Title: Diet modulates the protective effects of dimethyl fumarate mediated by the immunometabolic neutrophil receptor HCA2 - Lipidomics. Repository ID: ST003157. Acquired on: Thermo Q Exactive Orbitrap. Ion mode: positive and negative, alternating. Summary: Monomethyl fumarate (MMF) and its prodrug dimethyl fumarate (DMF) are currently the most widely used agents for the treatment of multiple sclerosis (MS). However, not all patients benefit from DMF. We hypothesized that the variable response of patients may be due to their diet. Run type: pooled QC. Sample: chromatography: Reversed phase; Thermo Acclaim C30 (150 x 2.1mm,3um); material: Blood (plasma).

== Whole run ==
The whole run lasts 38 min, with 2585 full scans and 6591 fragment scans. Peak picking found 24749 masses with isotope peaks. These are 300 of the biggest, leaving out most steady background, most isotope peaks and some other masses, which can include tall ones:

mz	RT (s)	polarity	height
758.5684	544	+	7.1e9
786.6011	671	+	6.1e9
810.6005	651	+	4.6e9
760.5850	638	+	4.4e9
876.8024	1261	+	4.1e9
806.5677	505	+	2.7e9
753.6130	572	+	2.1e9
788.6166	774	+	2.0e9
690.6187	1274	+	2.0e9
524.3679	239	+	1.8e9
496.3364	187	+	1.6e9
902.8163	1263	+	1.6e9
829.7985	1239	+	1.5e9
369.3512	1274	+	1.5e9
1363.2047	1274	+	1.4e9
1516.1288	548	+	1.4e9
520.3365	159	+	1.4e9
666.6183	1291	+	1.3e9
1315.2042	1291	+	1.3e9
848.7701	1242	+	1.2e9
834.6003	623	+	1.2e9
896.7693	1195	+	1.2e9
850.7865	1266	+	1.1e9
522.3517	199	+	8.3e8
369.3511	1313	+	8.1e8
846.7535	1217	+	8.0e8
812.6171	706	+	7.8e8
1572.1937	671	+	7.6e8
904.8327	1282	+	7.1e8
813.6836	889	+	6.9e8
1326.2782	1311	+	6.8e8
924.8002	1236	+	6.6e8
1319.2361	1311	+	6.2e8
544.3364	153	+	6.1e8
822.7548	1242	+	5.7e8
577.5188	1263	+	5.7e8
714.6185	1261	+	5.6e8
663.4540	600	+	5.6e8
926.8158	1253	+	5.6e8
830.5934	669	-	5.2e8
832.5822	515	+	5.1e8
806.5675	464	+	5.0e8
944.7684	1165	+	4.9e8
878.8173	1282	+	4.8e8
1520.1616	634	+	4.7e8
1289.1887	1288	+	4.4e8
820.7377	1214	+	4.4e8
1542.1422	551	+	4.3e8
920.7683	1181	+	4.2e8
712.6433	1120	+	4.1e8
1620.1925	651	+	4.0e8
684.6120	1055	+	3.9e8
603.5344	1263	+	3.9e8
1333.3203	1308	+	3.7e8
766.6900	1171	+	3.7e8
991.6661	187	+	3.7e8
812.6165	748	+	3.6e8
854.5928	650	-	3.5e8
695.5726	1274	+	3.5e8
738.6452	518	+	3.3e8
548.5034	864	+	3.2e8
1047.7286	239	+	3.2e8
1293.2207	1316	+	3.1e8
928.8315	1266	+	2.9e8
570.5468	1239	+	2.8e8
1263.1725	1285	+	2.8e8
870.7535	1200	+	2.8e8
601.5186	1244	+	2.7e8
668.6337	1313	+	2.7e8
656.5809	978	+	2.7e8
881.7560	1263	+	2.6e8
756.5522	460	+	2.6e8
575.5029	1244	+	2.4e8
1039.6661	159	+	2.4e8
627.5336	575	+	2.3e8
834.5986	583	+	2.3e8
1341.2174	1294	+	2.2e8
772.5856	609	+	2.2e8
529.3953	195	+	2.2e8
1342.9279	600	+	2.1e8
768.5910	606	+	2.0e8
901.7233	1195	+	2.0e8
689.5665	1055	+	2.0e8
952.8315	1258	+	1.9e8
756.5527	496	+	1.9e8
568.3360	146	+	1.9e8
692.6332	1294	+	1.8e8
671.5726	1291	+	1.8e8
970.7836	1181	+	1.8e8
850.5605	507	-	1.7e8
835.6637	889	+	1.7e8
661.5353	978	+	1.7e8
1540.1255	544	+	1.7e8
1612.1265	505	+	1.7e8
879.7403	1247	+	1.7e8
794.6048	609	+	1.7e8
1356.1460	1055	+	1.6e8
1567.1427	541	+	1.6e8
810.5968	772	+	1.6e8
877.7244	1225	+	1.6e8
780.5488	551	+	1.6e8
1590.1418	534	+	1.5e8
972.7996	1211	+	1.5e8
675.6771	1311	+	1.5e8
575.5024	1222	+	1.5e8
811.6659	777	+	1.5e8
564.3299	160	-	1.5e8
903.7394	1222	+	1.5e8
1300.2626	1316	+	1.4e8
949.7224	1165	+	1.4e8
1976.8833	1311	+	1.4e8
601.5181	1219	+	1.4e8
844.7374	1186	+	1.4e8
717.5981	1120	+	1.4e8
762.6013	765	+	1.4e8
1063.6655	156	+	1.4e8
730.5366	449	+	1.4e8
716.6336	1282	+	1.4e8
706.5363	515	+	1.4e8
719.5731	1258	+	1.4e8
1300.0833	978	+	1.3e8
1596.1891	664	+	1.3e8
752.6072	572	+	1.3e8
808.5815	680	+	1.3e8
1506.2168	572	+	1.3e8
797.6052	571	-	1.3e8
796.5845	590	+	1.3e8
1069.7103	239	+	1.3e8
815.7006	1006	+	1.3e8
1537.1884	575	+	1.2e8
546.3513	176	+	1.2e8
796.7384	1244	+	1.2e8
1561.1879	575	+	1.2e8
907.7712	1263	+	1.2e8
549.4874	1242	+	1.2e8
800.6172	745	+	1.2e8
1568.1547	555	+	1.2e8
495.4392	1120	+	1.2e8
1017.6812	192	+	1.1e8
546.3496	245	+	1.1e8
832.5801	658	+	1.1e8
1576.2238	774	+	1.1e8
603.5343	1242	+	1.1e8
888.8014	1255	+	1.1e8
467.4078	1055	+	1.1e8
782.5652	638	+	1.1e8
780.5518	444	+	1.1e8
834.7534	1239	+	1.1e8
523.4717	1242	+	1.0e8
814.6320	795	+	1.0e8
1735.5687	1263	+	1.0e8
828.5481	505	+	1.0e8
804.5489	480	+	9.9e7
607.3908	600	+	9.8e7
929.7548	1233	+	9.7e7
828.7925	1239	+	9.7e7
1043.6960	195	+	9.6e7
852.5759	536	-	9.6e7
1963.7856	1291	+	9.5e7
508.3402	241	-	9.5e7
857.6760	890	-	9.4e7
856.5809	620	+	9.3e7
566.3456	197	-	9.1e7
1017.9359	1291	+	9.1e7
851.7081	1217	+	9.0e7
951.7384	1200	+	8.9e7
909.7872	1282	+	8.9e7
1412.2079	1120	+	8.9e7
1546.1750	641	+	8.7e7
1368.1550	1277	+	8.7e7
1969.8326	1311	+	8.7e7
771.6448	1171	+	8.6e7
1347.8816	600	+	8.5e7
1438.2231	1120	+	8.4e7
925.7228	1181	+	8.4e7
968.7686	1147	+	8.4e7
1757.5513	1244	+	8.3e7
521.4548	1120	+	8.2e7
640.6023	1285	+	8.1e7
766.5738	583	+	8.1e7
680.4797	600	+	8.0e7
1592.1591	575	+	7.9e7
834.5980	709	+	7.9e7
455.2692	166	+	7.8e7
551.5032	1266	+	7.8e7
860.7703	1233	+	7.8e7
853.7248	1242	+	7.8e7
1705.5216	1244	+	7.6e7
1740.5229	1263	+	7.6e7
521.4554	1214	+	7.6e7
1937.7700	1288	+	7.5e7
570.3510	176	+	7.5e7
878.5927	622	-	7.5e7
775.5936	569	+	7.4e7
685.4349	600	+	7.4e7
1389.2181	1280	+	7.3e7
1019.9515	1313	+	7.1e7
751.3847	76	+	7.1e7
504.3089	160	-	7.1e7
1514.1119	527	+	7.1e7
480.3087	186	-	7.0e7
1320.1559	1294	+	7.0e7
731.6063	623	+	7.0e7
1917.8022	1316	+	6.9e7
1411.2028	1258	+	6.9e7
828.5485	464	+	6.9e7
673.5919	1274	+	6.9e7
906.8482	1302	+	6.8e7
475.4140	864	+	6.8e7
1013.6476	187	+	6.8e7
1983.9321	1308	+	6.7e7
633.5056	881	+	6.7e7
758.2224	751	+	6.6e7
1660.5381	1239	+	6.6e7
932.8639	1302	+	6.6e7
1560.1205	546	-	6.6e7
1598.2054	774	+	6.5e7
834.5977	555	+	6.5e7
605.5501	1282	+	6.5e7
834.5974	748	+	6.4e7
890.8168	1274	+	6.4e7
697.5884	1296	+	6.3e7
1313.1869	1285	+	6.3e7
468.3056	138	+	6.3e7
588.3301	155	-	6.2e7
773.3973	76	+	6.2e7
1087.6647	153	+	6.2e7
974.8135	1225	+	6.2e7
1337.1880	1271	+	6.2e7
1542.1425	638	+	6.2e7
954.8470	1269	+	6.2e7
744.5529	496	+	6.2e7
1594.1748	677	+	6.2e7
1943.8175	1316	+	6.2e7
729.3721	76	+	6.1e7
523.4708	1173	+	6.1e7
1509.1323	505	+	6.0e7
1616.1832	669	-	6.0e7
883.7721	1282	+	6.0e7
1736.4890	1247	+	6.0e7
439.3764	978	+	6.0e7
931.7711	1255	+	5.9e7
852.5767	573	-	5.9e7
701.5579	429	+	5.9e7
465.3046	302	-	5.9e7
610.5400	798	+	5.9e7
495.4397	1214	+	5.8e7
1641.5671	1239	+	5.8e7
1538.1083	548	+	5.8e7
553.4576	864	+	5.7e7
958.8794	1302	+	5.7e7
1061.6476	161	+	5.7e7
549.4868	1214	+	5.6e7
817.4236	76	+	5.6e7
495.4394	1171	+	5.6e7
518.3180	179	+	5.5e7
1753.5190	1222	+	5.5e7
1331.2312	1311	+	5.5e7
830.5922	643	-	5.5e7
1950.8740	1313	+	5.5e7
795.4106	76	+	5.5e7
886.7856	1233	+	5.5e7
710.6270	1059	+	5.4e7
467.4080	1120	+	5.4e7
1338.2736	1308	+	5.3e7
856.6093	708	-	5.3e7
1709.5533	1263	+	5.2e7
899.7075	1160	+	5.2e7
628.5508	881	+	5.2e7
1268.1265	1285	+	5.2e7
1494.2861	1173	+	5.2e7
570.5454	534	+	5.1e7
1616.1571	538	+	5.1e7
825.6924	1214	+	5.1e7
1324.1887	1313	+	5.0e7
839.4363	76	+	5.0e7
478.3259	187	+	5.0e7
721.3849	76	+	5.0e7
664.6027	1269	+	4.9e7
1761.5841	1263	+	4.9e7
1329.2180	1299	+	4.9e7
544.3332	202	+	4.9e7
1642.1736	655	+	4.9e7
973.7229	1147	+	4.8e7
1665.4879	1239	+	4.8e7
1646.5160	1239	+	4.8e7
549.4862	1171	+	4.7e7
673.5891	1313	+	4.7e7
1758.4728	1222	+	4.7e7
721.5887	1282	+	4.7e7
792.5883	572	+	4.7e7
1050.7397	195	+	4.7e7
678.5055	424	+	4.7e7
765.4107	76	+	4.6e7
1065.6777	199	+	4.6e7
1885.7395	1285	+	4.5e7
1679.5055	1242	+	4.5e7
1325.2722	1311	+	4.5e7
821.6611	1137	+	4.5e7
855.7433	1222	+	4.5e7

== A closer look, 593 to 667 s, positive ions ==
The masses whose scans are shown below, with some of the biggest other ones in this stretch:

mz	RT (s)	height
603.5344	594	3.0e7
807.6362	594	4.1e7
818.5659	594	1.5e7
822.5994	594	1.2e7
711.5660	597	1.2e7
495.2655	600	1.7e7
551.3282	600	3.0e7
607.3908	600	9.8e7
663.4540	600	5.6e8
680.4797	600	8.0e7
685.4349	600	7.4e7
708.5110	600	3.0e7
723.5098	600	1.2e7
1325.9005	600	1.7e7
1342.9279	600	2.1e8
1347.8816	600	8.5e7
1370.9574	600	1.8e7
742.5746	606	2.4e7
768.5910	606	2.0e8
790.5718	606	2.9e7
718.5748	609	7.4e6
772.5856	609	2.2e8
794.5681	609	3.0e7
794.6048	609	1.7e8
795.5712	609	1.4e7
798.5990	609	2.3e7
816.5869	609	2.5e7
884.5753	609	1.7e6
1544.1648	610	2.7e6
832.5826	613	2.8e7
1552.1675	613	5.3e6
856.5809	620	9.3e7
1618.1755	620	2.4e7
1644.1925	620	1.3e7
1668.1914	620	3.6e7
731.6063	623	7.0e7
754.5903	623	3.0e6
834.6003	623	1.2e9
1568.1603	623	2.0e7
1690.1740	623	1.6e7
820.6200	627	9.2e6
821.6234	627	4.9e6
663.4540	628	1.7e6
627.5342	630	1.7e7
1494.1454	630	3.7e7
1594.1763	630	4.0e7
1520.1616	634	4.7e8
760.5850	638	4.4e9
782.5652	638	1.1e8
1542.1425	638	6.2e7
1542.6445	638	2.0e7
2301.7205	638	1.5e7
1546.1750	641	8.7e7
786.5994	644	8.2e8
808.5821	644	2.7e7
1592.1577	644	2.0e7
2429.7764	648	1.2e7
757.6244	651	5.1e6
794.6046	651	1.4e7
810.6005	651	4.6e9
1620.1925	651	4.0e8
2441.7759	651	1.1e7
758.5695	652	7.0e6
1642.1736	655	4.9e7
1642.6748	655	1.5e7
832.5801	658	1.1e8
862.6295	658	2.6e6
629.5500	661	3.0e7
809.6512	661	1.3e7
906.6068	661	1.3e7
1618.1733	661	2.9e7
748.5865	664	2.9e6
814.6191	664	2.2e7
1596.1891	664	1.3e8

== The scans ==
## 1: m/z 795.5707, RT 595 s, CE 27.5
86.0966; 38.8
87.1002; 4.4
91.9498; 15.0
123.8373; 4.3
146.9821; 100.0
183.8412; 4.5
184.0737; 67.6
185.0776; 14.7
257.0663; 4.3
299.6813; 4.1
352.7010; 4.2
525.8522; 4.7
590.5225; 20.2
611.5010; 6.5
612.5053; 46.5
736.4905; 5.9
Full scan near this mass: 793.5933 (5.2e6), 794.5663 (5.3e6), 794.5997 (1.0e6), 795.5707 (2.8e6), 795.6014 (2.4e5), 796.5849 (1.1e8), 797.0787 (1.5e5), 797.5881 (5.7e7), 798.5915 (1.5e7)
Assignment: Ion formula probably C45H81NO8P+. What was isolated is the M+1 isotope of that ion. (p = 0.74)

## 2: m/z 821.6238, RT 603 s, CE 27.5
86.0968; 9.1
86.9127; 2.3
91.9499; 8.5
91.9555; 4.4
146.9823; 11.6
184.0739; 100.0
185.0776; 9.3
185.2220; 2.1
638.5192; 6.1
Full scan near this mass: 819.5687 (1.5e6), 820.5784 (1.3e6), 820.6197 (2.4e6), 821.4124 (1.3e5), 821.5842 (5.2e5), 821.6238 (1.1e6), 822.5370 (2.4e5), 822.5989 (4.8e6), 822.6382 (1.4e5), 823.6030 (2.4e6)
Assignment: Likely the lipid PC O-40:6 (C48H86NO7P, [M+H]+). What was isolated is the M+1 isotope of that ion. (p = 0.76)

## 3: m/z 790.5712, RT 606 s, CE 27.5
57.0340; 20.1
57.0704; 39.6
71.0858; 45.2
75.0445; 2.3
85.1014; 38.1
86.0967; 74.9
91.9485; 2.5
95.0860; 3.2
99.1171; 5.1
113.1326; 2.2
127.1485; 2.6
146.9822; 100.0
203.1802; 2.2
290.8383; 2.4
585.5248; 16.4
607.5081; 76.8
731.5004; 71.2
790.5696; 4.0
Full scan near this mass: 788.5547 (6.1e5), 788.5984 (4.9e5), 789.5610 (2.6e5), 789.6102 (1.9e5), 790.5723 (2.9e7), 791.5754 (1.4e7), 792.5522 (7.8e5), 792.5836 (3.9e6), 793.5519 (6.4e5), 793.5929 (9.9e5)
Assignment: Ion C44H82NNaO7P+, likely [M+Na]+ of C44H82NO7P; structure open. (p = 0.77). Class: Glycerophospholipids.
Fragment ions:
  57.0340 C3H5O+
  57.0704 C4H9+
  71.0858 C5H11+
  85.1014 C6H13+
  86.0967 C5H12N+
  99.1171 C7H15+
  146.9822 C2H5NaO4P+
  731.5004 C41H73NaO7P+ (loss of C3H9N)
  790.5696 precursor

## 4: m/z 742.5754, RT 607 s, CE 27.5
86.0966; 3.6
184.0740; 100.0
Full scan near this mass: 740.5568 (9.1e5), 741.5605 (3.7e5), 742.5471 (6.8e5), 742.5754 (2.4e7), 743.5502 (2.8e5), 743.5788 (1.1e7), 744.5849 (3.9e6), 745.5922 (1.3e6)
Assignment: Ion C42H81NO7P+, likely [M+H]+ of C42H80NO7P; structure open. (p = 0.88).
Fragment ions:
  184.0740 C5H15NO4P+

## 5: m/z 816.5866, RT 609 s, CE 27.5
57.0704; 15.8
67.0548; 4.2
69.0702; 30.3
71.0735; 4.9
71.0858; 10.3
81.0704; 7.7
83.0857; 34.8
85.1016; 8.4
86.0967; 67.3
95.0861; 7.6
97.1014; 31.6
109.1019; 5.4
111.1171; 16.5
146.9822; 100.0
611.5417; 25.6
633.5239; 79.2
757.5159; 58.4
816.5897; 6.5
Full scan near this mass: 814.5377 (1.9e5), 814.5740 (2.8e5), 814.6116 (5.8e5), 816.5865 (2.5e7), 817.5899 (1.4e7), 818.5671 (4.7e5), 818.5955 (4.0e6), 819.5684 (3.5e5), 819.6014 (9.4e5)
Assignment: Likely the lipid PC O-38:5 (C46H84NO7P, [M+Na]+). This ion alone may not settle the call. (p = 0.90).
Fragment ions:
  57.0704 C4H9+
  67.0548 C5H7+
  69.0702 C5H9+
  71.0858 C5H11+
  81.0704 C6H9+
  83.0857 C6H11+
  85.1016 C6H13+
  86.0967 C5H12N+
  95.0861 C7H11+
  97.1014 C7H13+
  109.1019 C8H13+
  111.1171 C8H15+
  146.9822 C2H5NaO4P+
  757.5159 C43H75NaO7P+ (loss of C3H9N)
  816.5897 precursor

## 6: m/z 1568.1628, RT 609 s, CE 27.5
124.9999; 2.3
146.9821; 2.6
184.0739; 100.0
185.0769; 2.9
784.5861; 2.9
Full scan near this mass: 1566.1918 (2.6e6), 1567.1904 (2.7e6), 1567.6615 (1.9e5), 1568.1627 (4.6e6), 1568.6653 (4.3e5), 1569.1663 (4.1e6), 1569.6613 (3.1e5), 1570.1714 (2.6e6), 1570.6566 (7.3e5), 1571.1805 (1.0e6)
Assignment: Likely the lipid PC O-36:4;O (C44H82NO8P, [2M+H]+). This ion alone may not settle the call. (p = 0.76).
Fragment ions:
  184.0739 C5H15NO4P+

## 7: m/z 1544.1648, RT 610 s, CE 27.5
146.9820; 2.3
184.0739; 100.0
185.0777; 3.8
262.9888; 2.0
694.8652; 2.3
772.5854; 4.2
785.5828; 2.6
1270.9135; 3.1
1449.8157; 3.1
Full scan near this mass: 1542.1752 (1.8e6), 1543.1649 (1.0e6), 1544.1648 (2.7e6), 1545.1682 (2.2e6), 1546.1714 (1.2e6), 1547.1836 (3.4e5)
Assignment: Ion formula probably C86H165N2O16P2+.
Fragment ions:
  184.0739 C5H15NO4P+

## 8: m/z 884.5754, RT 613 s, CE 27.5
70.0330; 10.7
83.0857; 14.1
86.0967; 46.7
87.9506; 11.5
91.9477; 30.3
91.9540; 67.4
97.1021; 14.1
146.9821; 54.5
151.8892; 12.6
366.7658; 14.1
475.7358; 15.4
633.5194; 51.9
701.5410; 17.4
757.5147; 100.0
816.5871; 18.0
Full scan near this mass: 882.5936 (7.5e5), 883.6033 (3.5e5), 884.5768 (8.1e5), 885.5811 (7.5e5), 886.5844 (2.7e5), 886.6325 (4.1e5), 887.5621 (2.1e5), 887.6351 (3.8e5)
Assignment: Fragments with one fitting formula: 97.1021 C7H13+, 86.0967 C5H12N+, 83.0857 C6H11+. Commonly read as 86.0967 (leucine or isoleucine immonium), though other structures fit. Formula: undetermined. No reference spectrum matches.

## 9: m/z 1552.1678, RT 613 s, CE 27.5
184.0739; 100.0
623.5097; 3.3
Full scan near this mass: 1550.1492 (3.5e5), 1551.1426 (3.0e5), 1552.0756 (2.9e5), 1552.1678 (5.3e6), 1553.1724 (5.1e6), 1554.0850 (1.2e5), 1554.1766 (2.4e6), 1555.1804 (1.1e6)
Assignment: [M+H]+ of C83H164N4O17P2; a weak lead is CCCCCCCCCCCCCC(=O)NC(COCCC(CCCCCCC)OC(=O)CCCCCCCCCCC)COP(=O)(O)OCCNC(=O)NCCOP(=O)(O)OCC(COCCC(CCCCCCC)OC(=O)CCCCCCCCCCC)NC(=O)CCCCCCCCCCCCC or something close to it. A better scan would help confirm this. (p = 0.54).
Fragment ions:
  184.0739 C5H15NO4P+

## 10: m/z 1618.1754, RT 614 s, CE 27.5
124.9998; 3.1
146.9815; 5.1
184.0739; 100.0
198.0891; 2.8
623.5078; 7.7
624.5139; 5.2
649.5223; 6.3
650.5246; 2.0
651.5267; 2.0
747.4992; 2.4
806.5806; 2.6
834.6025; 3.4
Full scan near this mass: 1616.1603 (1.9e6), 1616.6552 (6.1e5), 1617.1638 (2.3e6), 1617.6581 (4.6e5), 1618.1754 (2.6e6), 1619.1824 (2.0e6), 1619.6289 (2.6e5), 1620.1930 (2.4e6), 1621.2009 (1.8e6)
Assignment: Ion formula probably C90H168N2NaO16P2+.

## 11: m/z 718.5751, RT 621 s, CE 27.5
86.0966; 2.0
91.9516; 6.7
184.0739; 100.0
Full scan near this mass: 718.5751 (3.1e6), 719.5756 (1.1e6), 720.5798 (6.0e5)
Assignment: [M+H]+ of PC O-32:1, C40H80NO7P (rule-based lipid annotation).
Fragment ions:
  184.0739 C5H15NO4P+

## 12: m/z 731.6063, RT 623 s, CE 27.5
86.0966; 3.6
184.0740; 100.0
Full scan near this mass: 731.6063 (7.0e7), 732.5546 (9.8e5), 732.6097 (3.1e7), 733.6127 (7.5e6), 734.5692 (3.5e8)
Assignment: sphingomyelin; SM 36:1;O2; C41H83N2O6P; [M+H]+.
Fragment ions:
  184.0740 C5H15NO4P+

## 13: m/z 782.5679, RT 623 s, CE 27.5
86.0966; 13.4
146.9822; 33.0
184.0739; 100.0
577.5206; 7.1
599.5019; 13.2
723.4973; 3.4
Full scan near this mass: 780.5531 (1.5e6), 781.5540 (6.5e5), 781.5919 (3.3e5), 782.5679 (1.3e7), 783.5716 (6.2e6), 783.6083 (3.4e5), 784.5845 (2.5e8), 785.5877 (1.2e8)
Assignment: Composition C42H82NNaO8P+; not identified further. (p = 0.97). Class: Glycerophospholipids.
Fragment ions:
  86.0966 C5H12N+
  146.9822 C2H5NaO4P+

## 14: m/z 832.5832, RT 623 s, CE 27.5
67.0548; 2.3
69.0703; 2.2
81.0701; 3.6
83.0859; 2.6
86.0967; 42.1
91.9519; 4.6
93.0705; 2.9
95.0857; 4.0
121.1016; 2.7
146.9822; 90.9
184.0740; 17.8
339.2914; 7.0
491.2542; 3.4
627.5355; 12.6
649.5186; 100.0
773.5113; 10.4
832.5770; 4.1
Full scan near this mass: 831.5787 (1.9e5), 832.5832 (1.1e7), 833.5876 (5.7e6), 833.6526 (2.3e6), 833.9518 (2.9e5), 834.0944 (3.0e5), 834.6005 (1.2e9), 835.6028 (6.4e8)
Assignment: Ion C46H84NNaO8P+, likely [M+Na]+ of C46H84NO8P; structure open. (p = 0.95).
Fragment ions:
  86.0967 C5H12N+
  95.0857 C7H11+
  146.9822 C2H5NaO4P+
  339.2914 C21H39O3+
  773.5113 C43H75NaO8P+ (loss of C3H9N)
  832.5770 precursor

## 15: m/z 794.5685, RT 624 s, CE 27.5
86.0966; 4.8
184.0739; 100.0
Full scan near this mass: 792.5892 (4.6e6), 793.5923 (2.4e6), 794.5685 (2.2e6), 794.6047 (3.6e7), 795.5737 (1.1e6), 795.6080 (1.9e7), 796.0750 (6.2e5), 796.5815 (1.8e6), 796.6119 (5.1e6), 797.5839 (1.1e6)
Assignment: Ion C45H81NO8P+, likely [M+H]+ of C45H80NO8P; structure open. (p = 1.00).
Fragment ions:
  86.0966 C5H12N+
  184.0739 C5H15NO4P+

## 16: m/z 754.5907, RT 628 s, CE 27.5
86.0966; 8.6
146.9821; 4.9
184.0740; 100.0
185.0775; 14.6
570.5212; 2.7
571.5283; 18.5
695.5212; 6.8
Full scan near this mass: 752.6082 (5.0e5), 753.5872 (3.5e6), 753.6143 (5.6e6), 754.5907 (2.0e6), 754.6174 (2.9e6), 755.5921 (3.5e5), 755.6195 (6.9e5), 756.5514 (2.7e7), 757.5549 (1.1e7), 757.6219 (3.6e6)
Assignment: Ion formula probably C41H83N2NaO6P+. (p = 0.89) Class: Sphingolipids. What was isolated is the M+1 isotope of that ion. The spectrum may be mixed.

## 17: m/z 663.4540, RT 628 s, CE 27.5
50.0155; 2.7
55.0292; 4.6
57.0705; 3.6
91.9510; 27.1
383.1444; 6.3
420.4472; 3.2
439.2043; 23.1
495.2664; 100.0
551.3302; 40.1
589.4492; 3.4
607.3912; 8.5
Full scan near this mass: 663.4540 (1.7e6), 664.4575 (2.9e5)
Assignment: [M+H]+ of Tris(2,4-di-tert-butylphenyl)phosphate (C42H63O4P); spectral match. CC(C)(C)c1ccc(OP(=O)(Oc2ccc(C(C)(C)C)cc2C(C)(C)C)Oc2ccc(C(C)(C)C)cc2C(C)(C)C)c(C(C)(C)C)c1 A positional isomer or stereoisomer could give the same spectrum.
Fragment ions:
  383.1444 C22H24O4P+
  439.2043 C26H32O4P+
  495.2664 C30H40O4P+
  551.3302 C34H48O4P+
  607.3912 C38H56O4P+ (loss of C4H8)

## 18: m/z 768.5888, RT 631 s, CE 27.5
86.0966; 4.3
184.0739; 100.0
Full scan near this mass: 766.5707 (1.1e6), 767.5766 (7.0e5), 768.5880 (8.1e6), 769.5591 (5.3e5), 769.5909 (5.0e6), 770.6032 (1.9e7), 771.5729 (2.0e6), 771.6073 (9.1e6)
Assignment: This mass peaks at the same time as that of scan 3, and together they fit one molecule, C44H82NO7P, as [M+Na]+ there and [M+H]+ here. Lipid: PC O-36:4 (C44H82NO7P, [M+H]+). Sum composition; the individual chains are not resolved.
Fragment ions:
  86.0966 C5H12N+
  184.0739 C5H15NO4P+

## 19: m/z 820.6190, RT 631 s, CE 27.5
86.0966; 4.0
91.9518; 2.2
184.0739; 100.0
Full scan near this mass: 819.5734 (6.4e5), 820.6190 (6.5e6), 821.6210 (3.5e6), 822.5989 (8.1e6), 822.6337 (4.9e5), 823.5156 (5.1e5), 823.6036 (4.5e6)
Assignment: Level 3: PC O-40:6 | C48H86NO7P | [M+H]+.
Fragment ions:
  184.0739 C5H15NO4P+

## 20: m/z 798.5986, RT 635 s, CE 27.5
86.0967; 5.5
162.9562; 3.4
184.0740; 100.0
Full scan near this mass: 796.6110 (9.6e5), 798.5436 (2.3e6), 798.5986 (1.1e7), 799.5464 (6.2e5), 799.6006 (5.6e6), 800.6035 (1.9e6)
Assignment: Composition C45H85NO8P+; not identified further. (p = 1.00). Class: Glycerophospholipids.
Fragment ions:
  86.0967 C5H12N+
  184.0740 C5H15NO4P+

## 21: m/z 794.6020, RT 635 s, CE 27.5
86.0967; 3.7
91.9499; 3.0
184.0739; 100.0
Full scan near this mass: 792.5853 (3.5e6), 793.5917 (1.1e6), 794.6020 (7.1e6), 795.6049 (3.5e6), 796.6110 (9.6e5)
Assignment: This mass peaks at the same time as that of scan 5, and together they fit one molecule, C46H84NO7P, as [M+Na]+ there and [M+H]+ here. ether phosphatidylcholine; PC O-38:5; C46H84NO7P; [M+H]+.
Fragment ions:
  184.0739 C5H15NO4P+

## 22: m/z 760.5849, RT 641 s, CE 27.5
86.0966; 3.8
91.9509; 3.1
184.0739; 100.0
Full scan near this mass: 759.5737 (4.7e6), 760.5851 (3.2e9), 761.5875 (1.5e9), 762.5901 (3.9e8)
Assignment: This mass peaks at the same time as that of scan 13, and together they fit one molecule, C42H82NO8P, as [M+Na]+ there and [M+H]+ here. So this ion is probably C42H83NO8P+.
Fragment ions:
  184.0739 C5H15NO4P+

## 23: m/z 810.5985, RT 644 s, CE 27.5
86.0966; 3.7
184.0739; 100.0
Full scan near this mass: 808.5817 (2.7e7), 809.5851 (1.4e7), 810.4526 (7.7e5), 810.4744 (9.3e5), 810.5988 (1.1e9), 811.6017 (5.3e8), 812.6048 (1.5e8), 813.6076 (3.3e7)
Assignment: Ion C46H85NO8P+, likely [M+H]+ of C46H84NO8P; structure open. (p = 0.96). Class: Glycerophospholipids.
Fragment ions:
  184.0739 C5H15NO4P+

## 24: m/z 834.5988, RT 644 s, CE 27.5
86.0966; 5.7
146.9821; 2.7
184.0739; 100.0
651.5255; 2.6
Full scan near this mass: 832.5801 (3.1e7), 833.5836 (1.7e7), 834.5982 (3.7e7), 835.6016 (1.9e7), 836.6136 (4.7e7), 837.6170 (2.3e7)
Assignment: Lipid PC 40:6 (C48H84NO8P, [M+H]+); chains and positions are not fixed. (p = 0.97).
Fragment ions:
  86.0966 C5H12N+
  184.0739 C5H15NO4P+

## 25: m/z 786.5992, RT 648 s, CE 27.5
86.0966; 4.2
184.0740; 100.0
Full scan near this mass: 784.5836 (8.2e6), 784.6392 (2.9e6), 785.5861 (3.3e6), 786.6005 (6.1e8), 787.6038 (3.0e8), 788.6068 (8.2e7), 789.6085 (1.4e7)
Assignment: Composition C44H85NO8P+; not identified further. (p = 1.00). Class: Glycerophospholipids.
Fragment ions:
  86.0966 C5H12N+
  184.0740 C5H15NO4P+

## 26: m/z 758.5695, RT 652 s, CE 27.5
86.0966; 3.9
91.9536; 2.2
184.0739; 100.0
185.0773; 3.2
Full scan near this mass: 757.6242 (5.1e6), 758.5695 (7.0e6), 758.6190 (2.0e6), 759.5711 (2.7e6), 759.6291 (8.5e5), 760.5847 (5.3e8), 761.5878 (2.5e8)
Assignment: Lipid: PC 34:2 (C42H80NO8P, [M+H]+). Only the total of carbons and double bonds is known.
Fragment ions:
  184.0739 C5H15NO4P+

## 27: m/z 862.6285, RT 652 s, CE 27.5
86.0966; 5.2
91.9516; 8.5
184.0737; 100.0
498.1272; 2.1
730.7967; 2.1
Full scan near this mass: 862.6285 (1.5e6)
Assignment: [M+H]+ of PC 42:6, C50H88NO8P (rule-based lipid annotation).
Fragment ions:
  86.0966 C5H12N+
  184.0737 C5H15NO4P+

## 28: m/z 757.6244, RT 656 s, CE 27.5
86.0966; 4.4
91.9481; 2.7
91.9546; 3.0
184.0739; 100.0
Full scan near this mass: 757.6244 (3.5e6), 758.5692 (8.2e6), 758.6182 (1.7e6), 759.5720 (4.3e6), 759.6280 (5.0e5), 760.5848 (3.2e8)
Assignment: [M+H]+ of SM 38:2;O2, C43H85N2O6P (rule-based lipid annotation).
Fragment ions:
  86.0966 C5H12N+
  184.0739 C5H15NO4P+

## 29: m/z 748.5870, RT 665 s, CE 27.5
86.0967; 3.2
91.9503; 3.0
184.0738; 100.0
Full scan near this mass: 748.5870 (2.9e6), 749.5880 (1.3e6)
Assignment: Ion C41H83NO8P+, likely [M+H]+ of C41H82NO8P; structure open. (p = 0.98). Class: Glycerophospholipids.
Fragment ions:
  184.0738 C5H15NO4P+

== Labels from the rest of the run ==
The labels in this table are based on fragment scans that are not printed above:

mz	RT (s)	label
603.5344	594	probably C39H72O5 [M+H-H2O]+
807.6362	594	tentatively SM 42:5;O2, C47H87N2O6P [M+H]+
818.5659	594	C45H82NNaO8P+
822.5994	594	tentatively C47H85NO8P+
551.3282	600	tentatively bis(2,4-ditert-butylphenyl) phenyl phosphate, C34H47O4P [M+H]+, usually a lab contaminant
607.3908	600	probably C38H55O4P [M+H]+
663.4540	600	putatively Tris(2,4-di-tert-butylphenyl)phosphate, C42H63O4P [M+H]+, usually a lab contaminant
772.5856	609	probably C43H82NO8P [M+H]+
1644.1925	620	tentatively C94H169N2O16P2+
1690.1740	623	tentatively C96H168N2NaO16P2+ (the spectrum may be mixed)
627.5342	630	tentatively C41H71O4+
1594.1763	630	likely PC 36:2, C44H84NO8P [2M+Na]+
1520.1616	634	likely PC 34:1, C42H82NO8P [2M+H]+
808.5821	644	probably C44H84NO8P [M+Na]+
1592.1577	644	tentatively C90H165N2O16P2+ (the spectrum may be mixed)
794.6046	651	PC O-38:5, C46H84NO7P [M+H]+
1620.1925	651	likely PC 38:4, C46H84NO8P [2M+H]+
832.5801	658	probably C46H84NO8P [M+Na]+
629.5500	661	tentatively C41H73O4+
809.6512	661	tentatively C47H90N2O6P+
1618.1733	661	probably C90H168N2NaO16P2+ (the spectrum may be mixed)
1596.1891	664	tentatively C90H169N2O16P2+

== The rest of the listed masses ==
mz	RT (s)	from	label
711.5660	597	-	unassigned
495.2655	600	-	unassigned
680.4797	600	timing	probably [M+NH4]+ of the molecule that gives 663.4540 (putatively Tris(2,4-di-tert-butylphenyl)phosphate), usually a lab contaminant
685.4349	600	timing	probably [M+Na]+ of the molecule that gives 663.4540 (putatively Tris(2,4-di-tert-butylphenyl)phosphate), usually a lab contaminant
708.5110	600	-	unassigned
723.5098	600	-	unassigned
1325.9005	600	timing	probably [2M+H]+ of the molecule that gives 663.4540 (putatively Tris(2,4-di-tert-butylphenyl)phosphate), usually a lab contaminant
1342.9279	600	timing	probably [2M+NH4]+ of the molecule that gives 663.4540 (putatively Tris(2,4-di-tert-butylphenyl)phosphate), usually a lab contaminant
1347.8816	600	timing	probably [2M+Na]+ of the molecule that gives 663.4540 (putatively Tris(2,4-di-tert-butylphenyl)phosphate), usually a lab contaminant
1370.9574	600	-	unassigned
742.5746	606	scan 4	probably C42H80NO7P [M+H]+
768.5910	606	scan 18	PC O-36:4, C44H82NO7P [M+H]+
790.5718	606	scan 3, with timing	probably [M+Na]+ of the molecule that gives 768.5910 (PC O-36:4)
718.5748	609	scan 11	PC O-32:1, C40H80NO7P [M+H]+
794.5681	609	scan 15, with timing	probably C45H80NO8P [M+H]+, though it may just be [M+Na]+ of the molecule that gives 772.5856 (C43H82NO8P)
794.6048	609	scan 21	PC O-38:5, C46H84NO7P [M+H]+
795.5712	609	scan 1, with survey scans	probably an isotope peak of 794.5681
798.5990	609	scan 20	C45H85NO8P+
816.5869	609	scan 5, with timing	probably [M+Na]+ of the molecule that gives 794.6048 (PC O-38:5)
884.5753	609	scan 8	unassigned
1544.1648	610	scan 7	tentatively C86H165N2O16P2+
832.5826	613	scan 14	probably C46H84NO8P [M+Na]+
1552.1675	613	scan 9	tentatively CCCCCCCCCCCCCC(=O)NC(COCCC(CCCCCCC)OC(=O)CCCCCCCCCCC)COP(=O)(O)OCCNC(=O)NCCOP(=O)(O)OCC(COCCC(CCCCCCC)OC(=O)CCCCCCCCCCC)NC(=O)CCCCCCCCCCCCC or an isomer, C83H164N4O17P2 [M+H]+
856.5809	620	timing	probably [M+Na]+ of the molecule that gives 834.6003 (PC 40:6)
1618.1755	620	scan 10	tentatively C90H168N2NaO16P2+
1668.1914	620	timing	probably [2M+H]+ of the molecule that gives 834.6003 (PC 40:6)
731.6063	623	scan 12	SM 36:1;O2, C41H83N2O6P [M+H]+
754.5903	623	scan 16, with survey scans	probably an isotope peak of 753.5867
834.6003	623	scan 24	PC 40:6, C48H84NO8P [M+H]+
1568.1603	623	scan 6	likely PC O-36:4;O, C44H82NO8P [2M+H]+
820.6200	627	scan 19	PC O-40:6, C48H86NO7P [M+H]+
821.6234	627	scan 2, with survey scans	probably an isotope peak of 820.6200
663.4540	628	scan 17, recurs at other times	putatively Tris(2,4-di-tert-butylphenyl)phosphate, C42H63O4P [M+H]+, usually a lab contaminant (perhaps background, or a peak's tail)
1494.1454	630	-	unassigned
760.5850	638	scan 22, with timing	probably [M+H]+ of the molecule that gives 1520.1616 (likely PC 34:1)
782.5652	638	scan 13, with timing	probably [M+Na]+ of the molecule that gives 1520.1616 (likely PC 34:1)
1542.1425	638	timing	probably [2M+Na]+ of the molecule that gives 1520.1616 (likely PC 34:1)
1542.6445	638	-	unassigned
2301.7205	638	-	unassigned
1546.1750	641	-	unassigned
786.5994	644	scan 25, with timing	probably [M+H]+ of the molecule that gives 808.5821 (C44H84NO8P)
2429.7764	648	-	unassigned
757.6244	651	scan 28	SM 38:2;O2, C43H85N2O6P [M+H]+
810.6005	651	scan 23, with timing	probably [M+H]+ of the molecule that gives 1620.1925 (likely PC 38:4)
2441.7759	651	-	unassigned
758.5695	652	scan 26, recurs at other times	PC 34:2, C42H80NO8P [M+H]+ (perhaps background, or a peak's tail)
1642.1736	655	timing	probably [2M+Na]+ of the molecule that gives 1620.1925 (likely PC 38:4)
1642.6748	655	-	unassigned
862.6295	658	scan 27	PC 42:6, C50H88NO8P [M+H]+
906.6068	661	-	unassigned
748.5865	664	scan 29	probably C41H82NO8P [M+H]+
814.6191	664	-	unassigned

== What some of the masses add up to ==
- At 600 s, 6 masses probably come from one molecule, putatively Tris(2,4-di-tert-butylphenyl)phosphate (C42H63O4P), usually a lab contaminant: 663.4540 [M+H]+, 685.4349 [M+Na]+, 680.4797 [M+NH4]+, 1325.9005 [2M+H]+, 1347.8816 [2M+Na]+ and 1342.9279 [2M+NH4]+.
- At 606 s, 2 masses probably come from one molecule, PC O-36:4 (C44H82NO7P): 768.5910 [M+H]+ and 790.5718 [M+Na]+.
- At 609 s, 2 masses probably come from one molecule, PC O-38:5 (C46H84NO7P): 794.6048 [M+H]+ and 816.5869 [M+Na]+.
- At 623 s, 3 masses probably come from one molecule, PC 40:6 (C48H84NO8P): 834.6003 [M+H]+, 856.5809 [M+Na]+ and 1668.1914 [2M+H]+.
- At 634 s, 4 masses probably come from one molecule, likely PC 34:1 (C42H82NO8P): 1520.1616 [2M+H]+, 760.5850 [M+H]+, 782.5652 [M+Na]+ and 1542.1425 [2M+Na]+.
- At 644 s, 2 masses probably come from one molecule, C44H84NO8P: 808.5821 [M+Na]+ and 786.5994 [M+H]+.
- At 651 s, 3 masses probably come from one molecule, likely PC 38:4 (C46H84NO8P): 1620.1925 [2M+H]+, 810.6005 [M+H]+ and 1642.1736 [2M+Na]+.